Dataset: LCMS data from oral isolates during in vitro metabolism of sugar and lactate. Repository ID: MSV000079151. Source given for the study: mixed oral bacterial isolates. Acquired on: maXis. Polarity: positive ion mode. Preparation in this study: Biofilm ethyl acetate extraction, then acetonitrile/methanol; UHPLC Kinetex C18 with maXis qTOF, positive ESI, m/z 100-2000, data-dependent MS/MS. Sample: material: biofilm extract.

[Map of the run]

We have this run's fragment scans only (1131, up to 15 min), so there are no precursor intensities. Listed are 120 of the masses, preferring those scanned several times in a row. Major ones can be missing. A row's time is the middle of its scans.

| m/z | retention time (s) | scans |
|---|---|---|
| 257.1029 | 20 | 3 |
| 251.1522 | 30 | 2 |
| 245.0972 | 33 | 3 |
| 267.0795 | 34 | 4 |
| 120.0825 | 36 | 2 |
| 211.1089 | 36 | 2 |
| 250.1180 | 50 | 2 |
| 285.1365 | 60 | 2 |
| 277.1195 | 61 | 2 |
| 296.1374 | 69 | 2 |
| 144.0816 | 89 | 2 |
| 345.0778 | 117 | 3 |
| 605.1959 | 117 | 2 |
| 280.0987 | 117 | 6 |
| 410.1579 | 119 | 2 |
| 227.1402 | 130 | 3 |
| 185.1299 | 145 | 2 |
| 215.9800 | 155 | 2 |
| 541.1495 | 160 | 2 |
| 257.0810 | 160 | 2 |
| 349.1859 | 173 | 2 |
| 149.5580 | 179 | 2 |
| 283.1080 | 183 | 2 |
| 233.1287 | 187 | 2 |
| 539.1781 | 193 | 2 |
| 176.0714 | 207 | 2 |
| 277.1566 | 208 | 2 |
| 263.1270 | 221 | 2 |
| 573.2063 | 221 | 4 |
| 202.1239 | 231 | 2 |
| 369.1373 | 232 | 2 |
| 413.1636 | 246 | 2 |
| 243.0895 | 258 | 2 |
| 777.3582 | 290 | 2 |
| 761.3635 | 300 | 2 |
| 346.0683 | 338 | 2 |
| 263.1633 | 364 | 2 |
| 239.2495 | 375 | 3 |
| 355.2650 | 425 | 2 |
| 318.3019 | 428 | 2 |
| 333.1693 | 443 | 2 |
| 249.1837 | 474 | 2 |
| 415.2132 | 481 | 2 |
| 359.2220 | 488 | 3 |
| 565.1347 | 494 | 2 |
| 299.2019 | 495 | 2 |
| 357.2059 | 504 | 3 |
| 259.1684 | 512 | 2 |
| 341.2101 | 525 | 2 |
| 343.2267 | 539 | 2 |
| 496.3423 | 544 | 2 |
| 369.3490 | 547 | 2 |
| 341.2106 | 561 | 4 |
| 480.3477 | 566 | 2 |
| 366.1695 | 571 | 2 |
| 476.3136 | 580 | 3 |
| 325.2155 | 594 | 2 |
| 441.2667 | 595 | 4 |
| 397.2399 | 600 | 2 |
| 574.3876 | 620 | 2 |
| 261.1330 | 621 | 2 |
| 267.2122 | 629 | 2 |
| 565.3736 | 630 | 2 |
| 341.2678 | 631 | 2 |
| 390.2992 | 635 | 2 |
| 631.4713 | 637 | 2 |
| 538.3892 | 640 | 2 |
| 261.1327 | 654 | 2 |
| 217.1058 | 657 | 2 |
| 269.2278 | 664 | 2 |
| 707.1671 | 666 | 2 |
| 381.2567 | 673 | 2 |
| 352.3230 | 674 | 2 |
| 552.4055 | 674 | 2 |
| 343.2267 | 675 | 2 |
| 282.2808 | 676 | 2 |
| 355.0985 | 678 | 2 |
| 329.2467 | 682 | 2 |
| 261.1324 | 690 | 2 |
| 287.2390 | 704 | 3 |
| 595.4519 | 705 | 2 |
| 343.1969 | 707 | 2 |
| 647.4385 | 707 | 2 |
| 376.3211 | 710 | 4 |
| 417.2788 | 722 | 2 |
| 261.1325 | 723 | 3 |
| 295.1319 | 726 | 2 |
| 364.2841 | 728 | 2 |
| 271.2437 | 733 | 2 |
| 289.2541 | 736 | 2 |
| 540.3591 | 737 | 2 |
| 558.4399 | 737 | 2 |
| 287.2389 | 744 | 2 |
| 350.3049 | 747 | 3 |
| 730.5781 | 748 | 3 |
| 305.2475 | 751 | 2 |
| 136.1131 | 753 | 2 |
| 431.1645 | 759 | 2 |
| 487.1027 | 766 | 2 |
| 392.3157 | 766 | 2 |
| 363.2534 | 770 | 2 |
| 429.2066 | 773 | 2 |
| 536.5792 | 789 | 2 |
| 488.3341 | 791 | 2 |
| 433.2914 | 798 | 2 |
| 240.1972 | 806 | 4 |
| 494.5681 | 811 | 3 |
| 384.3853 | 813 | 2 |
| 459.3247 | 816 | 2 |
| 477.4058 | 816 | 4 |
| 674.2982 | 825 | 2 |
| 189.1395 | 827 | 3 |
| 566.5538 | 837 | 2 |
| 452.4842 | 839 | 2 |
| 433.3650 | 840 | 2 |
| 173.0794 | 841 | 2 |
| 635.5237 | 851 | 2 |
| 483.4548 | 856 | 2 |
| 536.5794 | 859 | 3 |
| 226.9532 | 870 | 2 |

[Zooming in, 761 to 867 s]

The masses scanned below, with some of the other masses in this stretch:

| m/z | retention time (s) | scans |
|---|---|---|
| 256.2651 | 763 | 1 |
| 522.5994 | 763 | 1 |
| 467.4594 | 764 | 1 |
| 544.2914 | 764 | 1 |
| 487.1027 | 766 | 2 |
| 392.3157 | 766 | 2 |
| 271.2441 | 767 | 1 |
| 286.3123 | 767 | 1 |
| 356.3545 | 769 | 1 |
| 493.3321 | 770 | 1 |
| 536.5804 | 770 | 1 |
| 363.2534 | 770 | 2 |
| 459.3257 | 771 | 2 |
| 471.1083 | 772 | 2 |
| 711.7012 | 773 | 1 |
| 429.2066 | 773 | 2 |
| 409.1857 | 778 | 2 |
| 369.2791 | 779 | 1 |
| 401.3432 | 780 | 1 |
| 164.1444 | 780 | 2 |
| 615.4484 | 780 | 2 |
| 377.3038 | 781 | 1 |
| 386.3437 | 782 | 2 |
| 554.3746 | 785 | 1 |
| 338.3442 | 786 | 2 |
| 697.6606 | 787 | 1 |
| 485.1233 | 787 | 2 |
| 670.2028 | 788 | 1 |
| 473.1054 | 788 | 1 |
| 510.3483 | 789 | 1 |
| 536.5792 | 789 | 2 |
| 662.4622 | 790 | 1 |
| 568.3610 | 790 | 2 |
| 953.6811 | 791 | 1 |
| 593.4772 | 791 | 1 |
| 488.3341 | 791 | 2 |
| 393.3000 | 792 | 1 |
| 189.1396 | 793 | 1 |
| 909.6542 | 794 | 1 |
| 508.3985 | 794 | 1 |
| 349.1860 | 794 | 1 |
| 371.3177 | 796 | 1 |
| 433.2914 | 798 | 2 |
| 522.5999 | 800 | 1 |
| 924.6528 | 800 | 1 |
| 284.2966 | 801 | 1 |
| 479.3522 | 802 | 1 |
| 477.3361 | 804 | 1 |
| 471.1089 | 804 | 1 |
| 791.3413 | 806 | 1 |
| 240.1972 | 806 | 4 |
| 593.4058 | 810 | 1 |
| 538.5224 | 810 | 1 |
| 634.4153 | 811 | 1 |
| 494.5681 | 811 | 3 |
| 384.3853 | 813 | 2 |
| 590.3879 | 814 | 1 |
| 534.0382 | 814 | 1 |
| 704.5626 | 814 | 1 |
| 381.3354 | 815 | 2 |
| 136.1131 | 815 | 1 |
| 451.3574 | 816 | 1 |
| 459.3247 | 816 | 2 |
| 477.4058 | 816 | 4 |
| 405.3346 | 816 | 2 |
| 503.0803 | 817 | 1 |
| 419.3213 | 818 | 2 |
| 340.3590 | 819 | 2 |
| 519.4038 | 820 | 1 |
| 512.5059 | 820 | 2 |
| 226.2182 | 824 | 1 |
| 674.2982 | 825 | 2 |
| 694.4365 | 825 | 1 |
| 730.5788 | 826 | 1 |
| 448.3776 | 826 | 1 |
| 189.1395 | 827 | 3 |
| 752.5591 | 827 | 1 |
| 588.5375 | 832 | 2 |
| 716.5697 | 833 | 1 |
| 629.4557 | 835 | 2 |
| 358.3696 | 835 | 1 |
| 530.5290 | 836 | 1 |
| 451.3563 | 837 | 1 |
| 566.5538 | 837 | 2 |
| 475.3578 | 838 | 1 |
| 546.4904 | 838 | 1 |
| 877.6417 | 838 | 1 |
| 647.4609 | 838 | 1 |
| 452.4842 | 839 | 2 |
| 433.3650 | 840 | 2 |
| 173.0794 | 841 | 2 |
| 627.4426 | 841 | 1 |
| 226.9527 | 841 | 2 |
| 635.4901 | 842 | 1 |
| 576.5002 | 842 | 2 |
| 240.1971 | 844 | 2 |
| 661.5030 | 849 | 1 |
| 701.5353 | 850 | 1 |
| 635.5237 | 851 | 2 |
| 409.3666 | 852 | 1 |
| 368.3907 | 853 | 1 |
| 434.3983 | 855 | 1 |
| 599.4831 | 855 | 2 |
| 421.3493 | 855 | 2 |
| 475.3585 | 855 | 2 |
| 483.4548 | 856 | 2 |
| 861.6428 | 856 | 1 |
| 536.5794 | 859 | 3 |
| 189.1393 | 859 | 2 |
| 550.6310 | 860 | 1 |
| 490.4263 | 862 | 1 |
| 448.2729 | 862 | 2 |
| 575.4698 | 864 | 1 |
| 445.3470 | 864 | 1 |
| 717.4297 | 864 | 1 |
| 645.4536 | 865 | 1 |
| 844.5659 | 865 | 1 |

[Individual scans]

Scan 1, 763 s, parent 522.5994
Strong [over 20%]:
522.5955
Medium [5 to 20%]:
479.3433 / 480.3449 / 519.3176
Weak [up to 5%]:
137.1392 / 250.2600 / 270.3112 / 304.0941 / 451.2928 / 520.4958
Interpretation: Ion formula probably C36H76N+. This scan alone may not settle the call.

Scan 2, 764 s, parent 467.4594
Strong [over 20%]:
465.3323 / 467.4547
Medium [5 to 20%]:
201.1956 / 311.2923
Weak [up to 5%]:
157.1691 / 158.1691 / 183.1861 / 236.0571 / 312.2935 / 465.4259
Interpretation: By mass alone: 157.1691 C9H21N2+. Formula: undetermined. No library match.

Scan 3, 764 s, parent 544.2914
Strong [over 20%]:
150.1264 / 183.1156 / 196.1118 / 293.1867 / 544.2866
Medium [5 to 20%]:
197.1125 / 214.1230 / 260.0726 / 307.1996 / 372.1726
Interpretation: Tentative formulas, best first: C28H43NNaO8+ 0.09. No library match.

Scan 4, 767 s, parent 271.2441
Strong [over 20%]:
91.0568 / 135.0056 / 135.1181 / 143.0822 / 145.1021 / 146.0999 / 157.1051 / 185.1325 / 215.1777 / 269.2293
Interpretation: Ion formula probably C20H31+.

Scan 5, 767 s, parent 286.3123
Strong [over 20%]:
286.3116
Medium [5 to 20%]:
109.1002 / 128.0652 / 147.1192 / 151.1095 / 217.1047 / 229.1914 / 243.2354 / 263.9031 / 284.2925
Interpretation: Ion formula probably C18H40NO+. This scan alone may not settle the call.

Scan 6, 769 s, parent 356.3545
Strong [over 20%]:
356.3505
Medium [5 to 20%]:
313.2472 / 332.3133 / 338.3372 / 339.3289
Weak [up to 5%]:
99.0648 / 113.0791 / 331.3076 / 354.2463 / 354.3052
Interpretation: Ion formula probably C22H46NO2+.

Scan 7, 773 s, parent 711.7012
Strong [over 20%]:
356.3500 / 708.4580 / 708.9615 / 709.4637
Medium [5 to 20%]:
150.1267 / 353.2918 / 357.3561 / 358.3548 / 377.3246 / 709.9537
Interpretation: Ion formula probably C44H91N2O4+. This ion alone may not settle the call. Much of the strong signal is not assigned to this ion.

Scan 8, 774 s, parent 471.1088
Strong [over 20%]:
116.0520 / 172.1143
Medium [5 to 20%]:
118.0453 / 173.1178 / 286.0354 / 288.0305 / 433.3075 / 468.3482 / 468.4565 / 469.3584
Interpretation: Tentative formulas, best first: C19H23N2O10S+ 0.18. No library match.

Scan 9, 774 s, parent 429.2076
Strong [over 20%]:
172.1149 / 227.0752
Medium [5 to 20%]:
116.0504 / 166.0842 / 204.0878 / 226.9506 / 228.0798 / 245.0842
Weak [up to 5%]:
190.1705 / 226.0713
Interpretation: Tentative formulas, best first: C20H33N2O6S+ 0.10. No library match.

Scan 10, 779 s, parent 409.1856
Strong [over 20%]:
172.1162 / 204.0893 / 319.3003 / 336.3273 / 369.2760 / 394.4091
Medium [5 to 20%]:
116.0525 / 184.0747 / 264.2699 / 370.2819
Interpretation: Formula: undetermined. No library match.

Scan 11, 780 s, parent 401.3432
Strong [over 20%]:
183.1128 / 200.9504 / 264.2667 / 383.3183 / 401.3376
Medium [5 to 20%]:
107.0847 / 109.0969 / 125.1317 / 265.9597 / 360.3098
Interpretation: Ion formula probably C27H45O2+. This scan alone may not settle the call. Much of the strong signal is not assigned to this ion.

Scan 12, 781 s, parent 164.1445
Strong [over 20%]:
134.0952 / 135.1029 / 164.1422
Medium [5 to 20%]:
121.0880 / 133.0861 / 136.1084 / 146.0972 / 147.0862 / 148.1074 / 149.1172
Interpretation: Ion C11H18N+, likely [M+H]+ of C11H17N; structure open. This scan alone may not settle the call.
Peaks: 134.0952 C9H12N+ loss of C2H6; 164.1422 C11H18N+ (precursor)

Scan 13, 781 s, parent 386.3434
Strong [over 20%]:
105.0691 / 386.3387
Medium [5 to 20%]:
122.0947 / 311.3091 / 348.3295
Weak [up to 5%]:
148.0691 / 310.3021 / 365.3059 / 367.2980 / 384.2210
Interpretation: Ion C26H44NO+, likely [M+H]+ of C26H43NO; structure open.
Peaks: 105.0691 C8H9+; 122.0947 C8H12N+; 386.3387 C26H44NO+ (precursor)

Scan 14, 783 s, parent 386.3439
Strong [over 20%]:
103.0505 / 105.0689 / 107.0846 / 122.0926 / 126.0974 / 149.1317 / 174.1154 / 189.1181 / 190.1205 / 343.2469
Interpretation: Ion formula probably C26H44NO+.

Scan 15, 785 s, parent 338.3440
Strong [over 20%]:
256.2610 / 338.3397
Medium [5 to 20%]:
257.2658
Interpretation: Likely N-cyclohexylhexadecanamide, CCCCCCCCCCCCCCCC(=O)NC1CCCCC1 or a close isomer (C22H43NO, [M+H]+).
Peaks: 256.2610 C16H34NO+ loss of C6H10; 338.3397 C22H44NO+ (precursor)

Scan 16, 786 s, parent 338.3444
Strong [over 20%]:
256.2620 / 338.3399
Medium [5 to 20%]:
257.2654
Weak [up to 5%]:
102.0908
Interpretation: Likely N-cyclohexylhexadecanamide, CCCCCCCCCCCCCCCC(=O)NC1CCCCC1 or a close isomer (C22H43NO, [M+H]+). Class: Fatty Acyls.
Peaks: 102.0908 C5H12NO+; 256.2620 C16H34NO+ loss of C6H10; 338.3399 C22H44NO+ (precursor)

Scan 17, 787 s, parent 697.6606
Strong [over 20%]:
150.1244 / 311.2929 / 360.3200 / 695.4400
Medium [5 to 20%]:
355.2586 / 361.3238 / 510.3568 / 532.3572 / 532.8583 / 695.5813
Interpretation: Comes out with scan 15, and the two masses fit one molecule, C22H43NO, as [M+H]+ there and [2M+Na]+ here. So this ion is probably C44H86N2NaO2+.

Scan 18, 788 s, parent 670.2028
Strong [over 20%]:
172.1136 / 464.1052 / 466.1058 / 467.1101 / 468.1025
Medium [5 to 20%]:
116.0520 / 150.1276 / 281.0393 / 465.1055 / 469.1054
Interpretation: Tentative formulas, best first: C26H40NO17S+ 0.32; C29H36NO17+ 0.30. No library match.

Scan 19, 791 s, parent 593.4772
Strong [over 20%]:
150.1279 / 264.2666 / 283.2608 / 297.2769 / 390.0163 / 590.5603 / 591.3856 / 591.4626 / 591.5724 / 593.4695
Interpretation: By mass alone: 150.1279 C10H16N+. Formula: undetermined. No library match.

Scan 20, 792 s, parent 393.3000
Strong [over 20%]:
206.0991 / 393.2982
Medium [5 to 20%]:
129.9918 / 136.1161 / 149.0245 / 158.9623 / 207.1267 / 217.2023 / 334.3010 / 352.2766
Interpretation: Ion formula probably C22H42NaO4+. This scan alone may not settle the call.

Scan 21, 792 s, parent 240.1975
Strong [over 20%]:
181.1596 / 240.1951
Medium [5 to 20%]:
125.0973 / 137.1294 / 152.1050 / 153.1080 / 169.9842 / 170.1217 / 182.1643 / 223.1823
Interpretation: Ion formula probably C14H26NO2+. This scan alone may not settle the call.

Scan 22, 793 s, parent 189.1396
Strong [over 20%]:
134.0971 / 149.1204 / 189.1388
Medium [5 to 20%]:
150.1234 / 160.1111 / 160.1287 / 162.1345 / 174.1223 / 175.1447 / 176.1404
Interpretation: Composition C12H17N2+; not identified further. This scan alone may not settle the call.
Peaks: 134.0971 C9H12N+ loss of C3H5N; 160.1111 C11H14N+ loss of CH3N; 189.1388 C12H17N2+ (precursor)

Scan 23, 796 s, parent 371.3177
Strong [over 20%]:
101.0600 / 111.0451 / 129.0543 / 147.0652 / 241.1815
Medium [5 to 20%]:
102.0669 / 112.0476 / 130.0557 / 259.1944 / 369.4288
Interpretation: Ion C22H43O4+, likely [M+H]+ of C22H42O4; structure open. This ion alone may not settle the call.
Peaks: 101.0600 C5H9O2+; 111.0451 C6H7O2+; 129.0543 C6H9O3+; 147.0652 C6H11O4+; 241.1815 C14H25O3+

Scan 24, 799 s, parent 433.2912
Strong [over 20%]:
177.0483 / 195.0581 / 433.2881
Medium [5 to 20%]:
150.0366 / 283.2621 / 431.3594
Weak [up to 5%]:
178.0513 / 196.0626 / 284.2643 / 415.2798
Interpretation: Ion C25H41N2O2S+, likely [M+H]+ of C25H40N2O2S; structure open.
Peaks: 150.0366 C8H8NS+; 177.0483 C9H9N2S+; 195.0581 C9H11N2OS+; 283.2621 C18H35O2+; 415.2798 C25H39N2OS+ loss of H2O; 433.2881 C25H41N2O2S+ (precursor)
Ranked candidates for C25H40N2O2S [M+H]+: CCCCCCCCCCCCCCCC(=O)OCCNc1nc2ccccc2s1 (in silico) 12%; other 88%

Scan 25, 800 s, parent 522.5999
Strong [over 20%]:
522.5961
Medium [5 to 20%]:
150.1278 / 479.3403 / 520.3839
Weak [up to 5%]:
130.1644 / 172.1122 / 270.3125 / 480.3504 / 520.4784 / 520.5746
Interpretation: Ion formula probably C36H76N+. This scan alone may not settle the call.

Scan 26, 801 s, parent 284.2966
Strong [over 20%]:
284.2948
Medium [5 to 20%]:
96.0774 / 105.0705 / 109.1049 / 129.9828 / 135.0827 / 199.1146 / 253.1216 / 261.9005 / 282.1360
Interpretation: Ion formula probably C18H38NO+. This scan alone may not settle the call.

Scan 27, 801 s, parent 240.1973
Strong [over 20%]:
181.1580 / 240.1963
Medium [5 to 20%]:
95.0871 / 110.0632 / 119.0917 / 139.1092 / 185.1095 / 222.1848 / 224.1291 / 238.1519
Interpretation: Ion formula probably C14H26NO2+.

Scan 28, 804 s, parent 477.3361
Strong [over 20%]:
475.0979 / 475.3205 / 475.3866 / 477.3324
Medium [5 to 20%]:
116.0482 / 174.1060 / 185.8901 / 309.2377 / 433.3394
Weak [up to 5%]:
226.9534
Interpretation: Formula: undetermined. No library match.

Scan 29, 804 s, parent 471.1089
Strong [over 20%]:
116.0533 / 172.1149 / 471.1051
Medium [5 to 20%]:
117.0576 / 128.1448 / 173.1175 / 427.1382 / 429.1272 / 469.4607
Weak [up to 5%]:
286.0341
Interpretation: By mass alone: 128.1448 C8H18N+. Tentative formulas, best first: C19H23N2O10S+ 0.25. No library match.

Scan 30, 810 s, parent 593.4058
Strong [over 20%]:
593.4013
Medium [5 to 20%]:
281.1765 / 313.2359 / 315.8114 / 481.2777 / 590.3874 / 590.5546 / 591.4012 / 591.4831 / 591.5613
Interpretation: Ion formula probably C32H58NaO8+.

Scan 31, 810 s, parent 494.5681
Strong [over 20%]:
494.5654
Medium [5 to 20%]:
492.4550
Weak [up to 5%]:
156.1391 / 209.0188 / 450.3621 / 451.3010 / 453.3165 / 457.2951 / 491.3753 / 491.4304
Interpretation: Formula: undetermined. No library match.

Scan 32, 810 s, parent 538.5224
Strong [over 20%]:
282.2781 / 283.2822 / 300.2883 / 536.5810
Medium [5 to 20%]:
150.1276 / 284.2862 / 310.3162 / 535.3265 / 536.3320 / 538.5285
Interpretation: A weak lead: Cer 34:1;O2, C34H67NO3, [M+H]+.
Peaks: 150.1276 C10H16N+; 282.2781 C18H36NO+; 300.2883 C18H38NO2+

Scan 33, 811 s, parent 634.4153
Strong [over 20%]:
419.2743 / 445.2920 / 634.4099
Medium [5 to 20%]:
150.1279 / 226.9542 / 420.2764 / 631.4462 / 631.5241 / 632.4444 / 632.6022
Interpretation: Formula: undetermined. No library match.

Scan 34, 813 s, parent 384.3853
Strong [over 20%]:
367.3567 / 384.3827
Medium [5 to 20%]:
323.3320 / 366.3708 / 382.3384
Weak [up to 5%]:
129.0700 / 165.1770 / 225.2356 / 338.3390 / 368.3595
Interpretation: Ion C24H50NO2+, likely [M+H]+ of C24H49NO2; structure open.

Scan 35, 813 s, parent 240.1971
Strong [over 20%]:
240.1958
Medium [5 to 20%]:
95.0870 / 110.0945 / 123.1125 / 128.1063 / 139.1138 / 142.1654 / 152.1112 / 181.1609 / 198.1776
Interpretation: Ion formula probably C14H26NO2+. This scan alone may not settle the call.

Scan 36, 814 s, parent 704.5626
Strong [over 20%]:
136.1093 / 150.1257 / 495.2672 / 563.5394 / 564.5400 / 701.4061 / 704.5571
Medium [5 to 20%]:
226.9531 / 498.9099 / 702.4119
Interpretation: Ion formula probably C39H79NO7P+.
Peaks: 150.1257 C10H16N+; 563.5394 C37H71O3+; 704.5571 C39H79NO7P+ (precursor)

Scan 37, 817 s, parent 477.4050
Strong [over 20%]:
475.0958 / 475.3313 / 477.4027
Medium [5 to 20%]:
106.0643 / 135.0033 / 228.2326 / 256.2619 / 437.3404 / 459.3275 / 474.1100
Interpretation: Formula: undetermined. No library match.

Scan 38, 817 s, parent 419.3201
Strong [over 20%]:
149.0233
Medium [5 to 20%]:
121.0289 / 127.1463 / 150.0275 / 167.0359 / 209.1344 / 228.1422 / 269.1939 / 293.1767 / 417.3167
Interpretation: Ion formula probably C26H43O4+.
Peaks: 121.0289 C7H5O2+; 127.1463 C9H19+; 149.0233 C8H5O3+; 209.1344 C16H17+; 293.1767 C17H25O4+

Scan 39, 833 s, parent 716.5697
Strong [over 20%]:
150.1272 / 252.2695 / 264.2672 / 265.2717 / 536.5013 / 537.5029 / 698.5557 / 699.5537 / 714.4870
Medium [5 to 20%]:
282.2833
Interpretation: Ion C40H78NO9+, likely [M+H]+ of C40H77NO9; structure open. Class: Sphingolipids.
Peaks: 150.1272 C10H16N+; 252.2695 C17H34N+; 264.2672 C18H34N+; 536.5013 C34H66NO3+; 537.5029 C38H65O+; 698.5557 C40H76NO8+ loss of H2O

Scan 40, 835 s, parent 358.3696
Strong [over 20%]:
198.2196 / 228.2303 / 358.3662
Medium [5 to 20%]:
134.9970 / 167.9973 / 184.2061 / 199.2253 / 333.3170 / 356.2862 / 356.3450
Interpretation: Ion formula probably C22H48NO2+.
Peaks: 184.2061 C12H26N+; 198.2196 C13H28N+; 228.2303 C14H30NO+; 358.3662 C22H48NO2+ (precursor)

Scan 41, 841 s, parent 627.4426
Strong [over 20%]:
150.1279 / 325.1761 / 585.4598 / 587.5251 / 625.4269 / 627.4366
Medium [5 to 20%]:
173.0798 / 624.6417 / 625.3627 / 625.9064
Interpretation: By mass alone: 150.1279 C10H16N+. Formula: undetermined. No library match.

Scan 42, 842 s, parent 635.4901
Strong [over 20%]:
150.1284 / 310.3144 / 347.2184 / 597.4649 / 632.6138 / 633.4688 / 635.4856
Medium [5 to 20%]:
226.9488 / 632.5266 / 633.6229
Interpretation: By mass alone: 150.1284 C10H16N+. Formula: undetermined. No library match.

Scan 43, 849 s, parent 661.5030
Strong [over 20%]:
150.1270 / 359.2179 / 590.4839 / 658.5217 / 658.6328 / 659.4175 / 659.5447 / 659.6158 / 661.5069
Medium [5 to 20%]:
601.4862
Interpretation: Formula: undetermined. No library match.

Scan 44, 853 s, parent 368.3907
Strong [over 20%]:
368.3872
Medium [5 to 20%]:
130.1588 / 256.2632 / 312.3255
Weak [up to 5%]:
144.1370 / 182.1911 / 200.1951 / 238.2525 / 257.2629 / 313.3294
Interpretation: Ion C24H50NO+, likely [M+H]+ of C24H49NO; structure open.
Peaks: 130.1588 C8H20N+; 144.1370 C8H18NO+; 182.1911 C12H24N+; 238.2525 C16H32N+; 256.2632 C16H34NO+; 312.3255 C20H42NO+ loss of C4H8; 368.3872 C24H50NO+ (precursor)
Ranked candidates for C24H49NO [M+H]+: N,N-dibutylhexadecanamide, CCCCCCCCCCCCCCCC(=O)N(CCCC)CCCC 29%; CCCCCCCCCCCCCCCC(=O)N(CC(C)C)CC(C)C (in silico) 10%; other 61%

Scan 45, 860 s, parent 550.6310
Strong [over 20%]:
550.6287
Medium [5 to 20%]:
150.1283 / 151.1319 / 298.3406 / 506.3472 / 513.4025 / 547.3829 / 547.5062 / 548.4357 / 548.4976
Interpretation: Ion formula probably C38H80N+.

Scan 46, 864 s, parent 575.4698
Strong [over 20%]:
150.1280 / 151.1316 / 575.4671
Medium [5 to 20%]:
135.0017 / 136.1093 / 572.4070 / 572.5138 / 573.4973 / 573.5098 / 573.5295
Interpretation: By mass alone: 150.1280 C10H16N+. Formula: undetermined. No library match.

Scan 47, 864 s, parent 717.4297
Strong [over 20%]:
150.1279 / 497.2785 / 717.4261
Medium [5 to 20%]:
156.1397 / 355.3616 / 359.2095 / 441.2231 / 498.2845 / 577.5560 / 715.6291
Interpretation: By mass alone: 156.1397 C9H18NO+, 150.1279 C10H16N+. Formula: undetermined. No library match.

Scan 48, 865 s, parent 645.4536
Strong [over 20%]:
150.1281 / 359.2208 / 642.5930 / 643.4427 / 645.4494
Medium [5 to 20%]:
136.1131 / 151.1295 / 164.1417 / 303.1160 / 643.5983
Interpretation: By mass alone: 150.1281 C10H16N+, 136.1131 C9H14N+. Formula: undetermined. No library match.

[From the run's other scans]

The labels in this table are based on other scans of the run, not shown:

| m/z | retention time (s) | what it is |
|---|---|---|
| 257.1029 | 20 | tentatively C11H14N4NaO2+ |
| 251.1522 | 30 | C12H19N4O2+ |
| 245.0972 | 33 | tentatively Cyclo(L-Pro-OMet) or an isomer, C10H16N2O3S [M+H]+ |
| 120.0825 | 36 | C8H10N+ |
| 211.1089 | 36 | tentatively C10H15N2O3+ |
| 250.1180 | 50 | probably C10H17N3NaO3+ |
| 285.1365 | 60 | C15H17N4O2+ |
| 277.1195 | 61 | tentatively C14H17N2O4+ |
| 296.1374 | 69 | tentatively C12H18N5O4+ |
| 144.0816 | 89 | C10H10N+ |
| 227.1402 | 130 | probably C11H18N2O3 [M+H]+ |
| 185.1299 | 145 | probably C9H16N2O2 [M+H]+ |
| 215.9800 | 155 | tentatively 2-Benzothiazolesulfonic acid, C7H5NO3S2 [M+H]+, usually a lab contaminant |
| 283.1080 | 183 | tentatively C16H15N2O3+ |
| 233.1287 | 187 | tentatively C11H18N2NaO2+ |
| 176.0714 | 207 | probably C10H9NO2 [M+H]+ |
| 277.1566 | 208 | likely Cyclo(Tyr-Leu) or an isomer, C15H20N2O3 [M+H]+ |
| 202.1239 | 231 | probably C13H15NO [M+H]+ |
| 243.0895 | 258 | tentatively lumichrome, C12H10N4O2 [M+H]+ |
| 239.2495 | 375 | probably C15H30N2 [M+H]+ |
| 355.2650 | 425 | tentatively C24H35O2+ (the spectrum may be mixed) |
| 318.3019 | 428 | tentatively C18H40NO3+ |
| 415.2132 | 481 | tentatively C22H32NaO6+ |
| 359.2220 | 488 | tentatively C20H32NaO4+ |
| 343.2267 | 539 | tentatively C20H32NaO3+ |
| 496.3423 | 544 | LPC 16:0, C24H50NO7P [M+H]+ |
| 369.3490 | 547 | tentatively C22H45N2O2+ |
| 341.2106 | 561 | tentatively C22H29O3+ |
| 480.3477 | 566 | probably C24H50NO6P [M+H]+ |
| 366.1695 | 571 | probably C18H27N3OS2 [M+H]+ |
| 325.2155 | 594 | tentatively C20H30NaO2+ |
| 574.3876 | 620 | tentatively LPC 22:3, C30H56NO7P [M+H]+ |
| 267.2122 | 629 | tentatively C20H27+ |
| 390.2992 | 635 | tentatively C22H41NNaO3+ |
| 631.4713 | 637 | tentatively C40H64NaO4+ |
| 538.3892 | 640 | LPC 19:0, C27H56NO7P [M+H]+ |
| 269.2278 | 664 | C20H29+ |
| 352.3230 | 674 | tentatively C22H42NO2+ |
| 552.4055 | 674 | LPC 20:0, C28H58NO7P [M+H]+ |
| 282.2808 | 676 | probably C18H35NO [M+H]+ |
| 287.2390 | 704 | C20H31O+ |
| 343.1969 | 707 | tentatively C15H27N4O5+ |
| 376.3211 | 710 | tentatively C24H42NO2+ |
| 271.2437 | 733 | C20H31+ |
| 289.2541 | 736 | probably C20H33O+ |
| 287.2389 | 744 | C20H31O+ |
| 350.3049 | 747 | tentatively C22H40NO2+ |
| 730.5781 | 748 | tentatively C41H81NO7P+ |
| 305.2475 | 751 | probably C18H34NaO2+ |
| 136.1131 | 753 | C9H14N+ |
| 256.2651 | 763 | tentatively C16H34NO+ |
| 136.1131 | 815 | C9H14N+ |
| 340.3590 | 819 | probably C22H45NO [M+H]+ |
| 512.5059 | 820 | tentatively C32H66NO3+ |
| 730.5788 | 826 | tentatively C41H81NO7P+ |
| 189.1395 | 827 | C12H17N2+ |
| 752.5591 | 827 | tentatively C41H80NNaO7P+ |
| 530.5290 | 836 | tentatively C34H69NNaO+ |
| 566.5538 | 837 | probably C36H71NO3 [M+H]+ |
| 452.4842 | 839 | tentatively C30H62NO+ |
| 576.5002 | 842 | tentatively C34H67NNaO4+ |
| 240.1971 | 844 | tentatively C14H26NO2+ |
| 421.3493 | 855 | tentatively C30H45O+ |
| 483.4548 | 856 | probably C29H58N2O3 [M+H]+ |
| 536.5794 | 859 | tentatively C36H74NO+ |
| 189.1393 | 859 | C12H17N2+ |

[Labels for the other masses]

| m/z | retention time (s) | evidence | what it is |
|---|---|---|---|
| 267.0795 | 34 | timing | probably [M+Na]+ of the molecule that gives 245.0972 (tentatively Cyclo(L-Pro-OMet) or an isomer) |
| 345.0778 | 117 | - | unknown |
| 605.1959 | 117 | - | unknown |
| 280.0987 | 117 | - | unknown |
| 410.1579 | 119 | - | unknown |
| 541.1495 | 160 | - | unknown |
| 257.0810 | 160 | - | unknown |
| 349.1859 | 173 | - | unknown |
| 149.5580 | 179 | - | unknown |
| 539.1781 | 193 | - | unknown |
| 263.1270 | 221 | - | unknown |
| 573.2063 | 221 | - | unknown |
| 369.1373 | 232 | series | probably a PEG-type polymer or detergent, one of a series 44.026 Da apart in neutral mass |
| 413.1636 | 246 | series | probably a PEG-type polymer or detergent, one of a series 44.026 Da apart in neutral mass |
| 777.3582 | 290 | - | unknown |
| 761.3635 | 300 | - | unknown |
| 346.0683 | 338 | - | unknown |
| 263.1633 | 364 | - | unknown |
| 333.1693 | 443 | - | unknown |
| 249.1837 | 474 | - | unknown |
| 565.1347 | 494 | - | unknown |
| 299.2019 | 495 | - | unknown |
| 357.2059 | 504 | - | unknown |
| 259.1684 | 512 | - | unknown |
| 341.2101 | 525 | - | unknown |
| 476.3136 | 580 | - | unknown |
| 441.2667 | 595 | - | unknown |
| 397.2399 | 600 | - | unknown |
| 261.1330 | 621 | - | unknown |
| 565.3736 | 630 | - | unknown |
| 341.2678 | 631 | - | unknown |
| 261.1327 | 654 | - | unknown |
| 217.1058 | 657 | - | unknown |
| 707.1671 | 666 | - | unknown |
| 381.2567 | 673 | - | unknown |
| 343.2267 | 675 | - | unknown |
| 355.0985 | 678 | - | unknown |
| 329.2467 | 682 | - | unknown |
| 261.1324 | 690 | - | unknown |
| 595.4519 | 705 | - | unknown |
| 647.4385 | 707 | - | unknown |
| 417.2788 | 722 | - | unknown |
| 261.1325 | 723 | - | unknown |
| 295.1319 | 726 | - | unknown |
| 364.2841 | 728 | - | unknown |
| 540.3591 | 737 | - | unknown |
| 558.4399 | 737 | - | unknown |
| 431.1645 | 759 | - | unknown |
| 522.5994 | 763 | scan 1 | tentatively C36H76N+ |
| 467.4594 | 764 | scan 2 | unknown |
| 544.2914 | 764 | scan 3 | unknown |
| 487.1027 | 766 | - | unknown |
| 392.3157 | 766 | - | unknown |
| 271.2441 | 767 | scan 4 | tentatively C20H31+ |
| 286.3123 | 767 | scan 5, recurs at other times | tentatively C18H40NO+ (perhaps background, or a peak's tail) |
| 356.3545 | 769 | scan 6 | tentatively C22H46NO2+ |
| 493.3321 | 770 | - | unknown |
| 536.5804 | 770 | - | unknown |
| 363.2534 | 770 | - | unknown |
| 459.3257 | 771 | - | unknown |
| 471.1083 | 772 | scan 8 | unknown |
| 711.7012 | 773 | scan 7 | tentatively C44H91N2O4+ (the spectrum may be mixed) |
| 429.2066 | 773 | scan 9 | unknown |
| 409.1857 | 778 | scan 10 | unknown |
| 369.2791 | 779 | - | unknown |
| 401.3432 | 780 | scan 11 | tentatively C27H45O2+ (the spectrum may be mixed) |
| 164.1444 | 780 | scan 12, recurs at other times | probably C11H17N [M+H]+ (perhaps background, or a peak's tail) |
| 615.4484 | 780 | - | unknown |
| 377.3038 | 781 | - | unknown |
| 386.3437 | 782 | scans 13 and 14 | probably C26H43NO [M+H]+ |
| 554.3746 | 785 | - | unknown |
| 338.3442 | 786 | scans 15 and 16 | likely N-cyclohexylhexadecanamide or an isomer, C22H43NO [M+H]+, usually a lab contaminant |
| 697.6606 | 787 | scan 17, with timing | probably [2M+Na]+ of the molecule that gives 338.3442 (likely N-cyclohexylhexadecanamide or an isomer), usually a lab contaminant |
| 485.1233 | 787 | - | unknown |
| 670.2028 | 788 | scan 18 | unknown |
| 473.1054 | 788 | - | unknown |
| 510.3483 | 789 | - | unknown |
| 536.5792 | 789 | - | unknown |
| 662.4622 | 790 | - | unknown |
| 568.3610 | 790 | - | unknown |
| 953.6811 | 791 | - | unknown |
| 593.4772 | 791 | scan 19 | unknown |
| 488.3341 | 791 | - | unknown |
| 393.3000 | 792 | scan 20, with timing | probably [M+Na]+ of the molecule that gives 371.3177 (C22H42O4) |
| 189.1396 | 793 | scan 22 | probably C12H17N2+ |
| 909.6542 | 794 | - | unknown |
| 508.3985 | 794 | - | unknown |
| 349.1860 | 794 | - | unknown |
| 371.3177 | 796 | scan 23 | probably C22H42O4 [M+H]+ |
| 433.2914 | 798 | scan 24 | probably C25H40N2O2S [M+H]+ |
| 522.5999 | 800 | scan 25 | tentatively C36H76N+ |
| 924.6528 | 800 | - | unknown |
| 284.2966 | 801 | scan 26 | tentatively C18H38NO+ |
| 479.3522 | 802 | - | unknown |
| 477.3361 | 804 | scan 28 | unknown |
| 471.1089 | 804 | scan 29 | unknown |
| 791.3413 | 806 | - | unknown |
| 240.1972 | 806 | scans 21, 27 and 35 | tentatively C14H26NO2+ |
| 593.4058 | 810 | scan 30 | tentatively C32H58NaO8+ |
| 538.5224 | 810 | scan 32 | tentatively Cer 34:1;O2, C34H67NO3 [M+H]+ |
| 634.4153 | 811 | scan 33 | unknown |
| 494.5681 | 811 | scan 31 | unknown |
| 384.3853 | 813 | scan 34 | probably C24H49NO2 [M+H]+ |
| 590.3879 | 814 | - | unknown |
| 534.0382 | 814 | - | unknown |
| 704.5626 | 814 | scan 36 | tentatively C39H79NO7P+ |
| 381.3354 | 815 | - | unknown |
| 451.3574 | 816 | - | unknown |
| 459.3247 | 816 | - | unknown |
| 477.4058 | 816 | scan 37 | unknown |
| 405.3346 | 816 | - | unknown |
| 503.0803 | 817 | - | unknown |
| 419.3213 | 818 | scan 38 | tentatively C26H43O4+ |
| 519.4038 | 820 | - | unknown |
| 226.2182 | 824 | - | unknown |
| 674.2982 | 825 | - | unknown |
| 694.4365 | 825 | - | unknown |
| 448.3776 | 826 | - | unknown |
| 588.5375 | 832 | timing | probably [M+Na]+ of the molecule that gives 566.5538 (C36H71NO3) |
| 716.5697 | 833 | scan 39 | probably C40H77NO9 [M+H]+ |
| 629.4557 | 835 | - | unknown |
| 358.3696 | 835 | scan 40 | tentatively C22H48NO2+ |
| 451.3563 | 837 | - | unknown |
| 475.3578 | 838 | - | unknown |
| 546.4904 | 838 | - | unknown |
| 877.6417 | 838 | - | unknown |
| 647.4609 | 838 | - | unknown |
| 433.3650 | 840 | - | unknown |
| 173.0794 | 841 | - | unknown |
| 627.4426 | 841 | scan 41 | unknown |
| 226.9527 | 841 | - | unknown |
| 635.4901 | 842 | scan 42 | unknown |
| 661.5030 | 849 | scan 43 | unknown |
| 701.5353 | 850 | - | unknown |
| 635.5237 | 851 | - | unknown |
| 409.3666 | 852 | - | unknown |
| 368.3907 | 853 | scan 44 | probably C24H49NO [M+H]+ |
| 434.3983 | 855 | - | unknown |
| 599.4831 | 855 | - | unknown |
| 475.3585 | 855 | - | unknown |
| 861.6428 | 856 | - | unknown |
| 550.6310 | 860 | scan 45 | tentatively C38H80N+ |
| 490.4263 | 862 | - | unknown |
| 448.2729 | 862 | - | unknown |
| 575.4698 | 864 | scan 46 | unknown |
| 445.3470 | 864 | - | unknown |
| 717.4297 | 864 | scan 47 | unknown |
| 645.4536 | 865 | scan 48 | unknown |
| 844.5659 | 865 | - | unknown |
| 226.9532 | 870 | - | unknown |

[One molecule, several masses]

- At 33 s, 2 masses probably come from one molecule, tentatively Cyclo(L-Pro-OMet) or an isomer (C10H16N2O3S): 245.0972 [M+H]+ and 267.0795 [M+Na]+.
- At 786 s, 2 masses probably come from one molecule, likely N-cyclohexylhexadecanamide or an isomer (C22H43NO), usually a lab contaminant: 338.3442 [M+H]+ and 697.6606 [2M+Na]+.
- At 796 s, 2 masses probably come from one molecule, C22H42O4: 371.3177 [M+H]+ and 393.3000 [M+Na]+.
- At 837 s, 2 masses probably come from one molecule, C36H71NO3: 566.5538 [M+H]+ and 588.5375 [M+Na]+.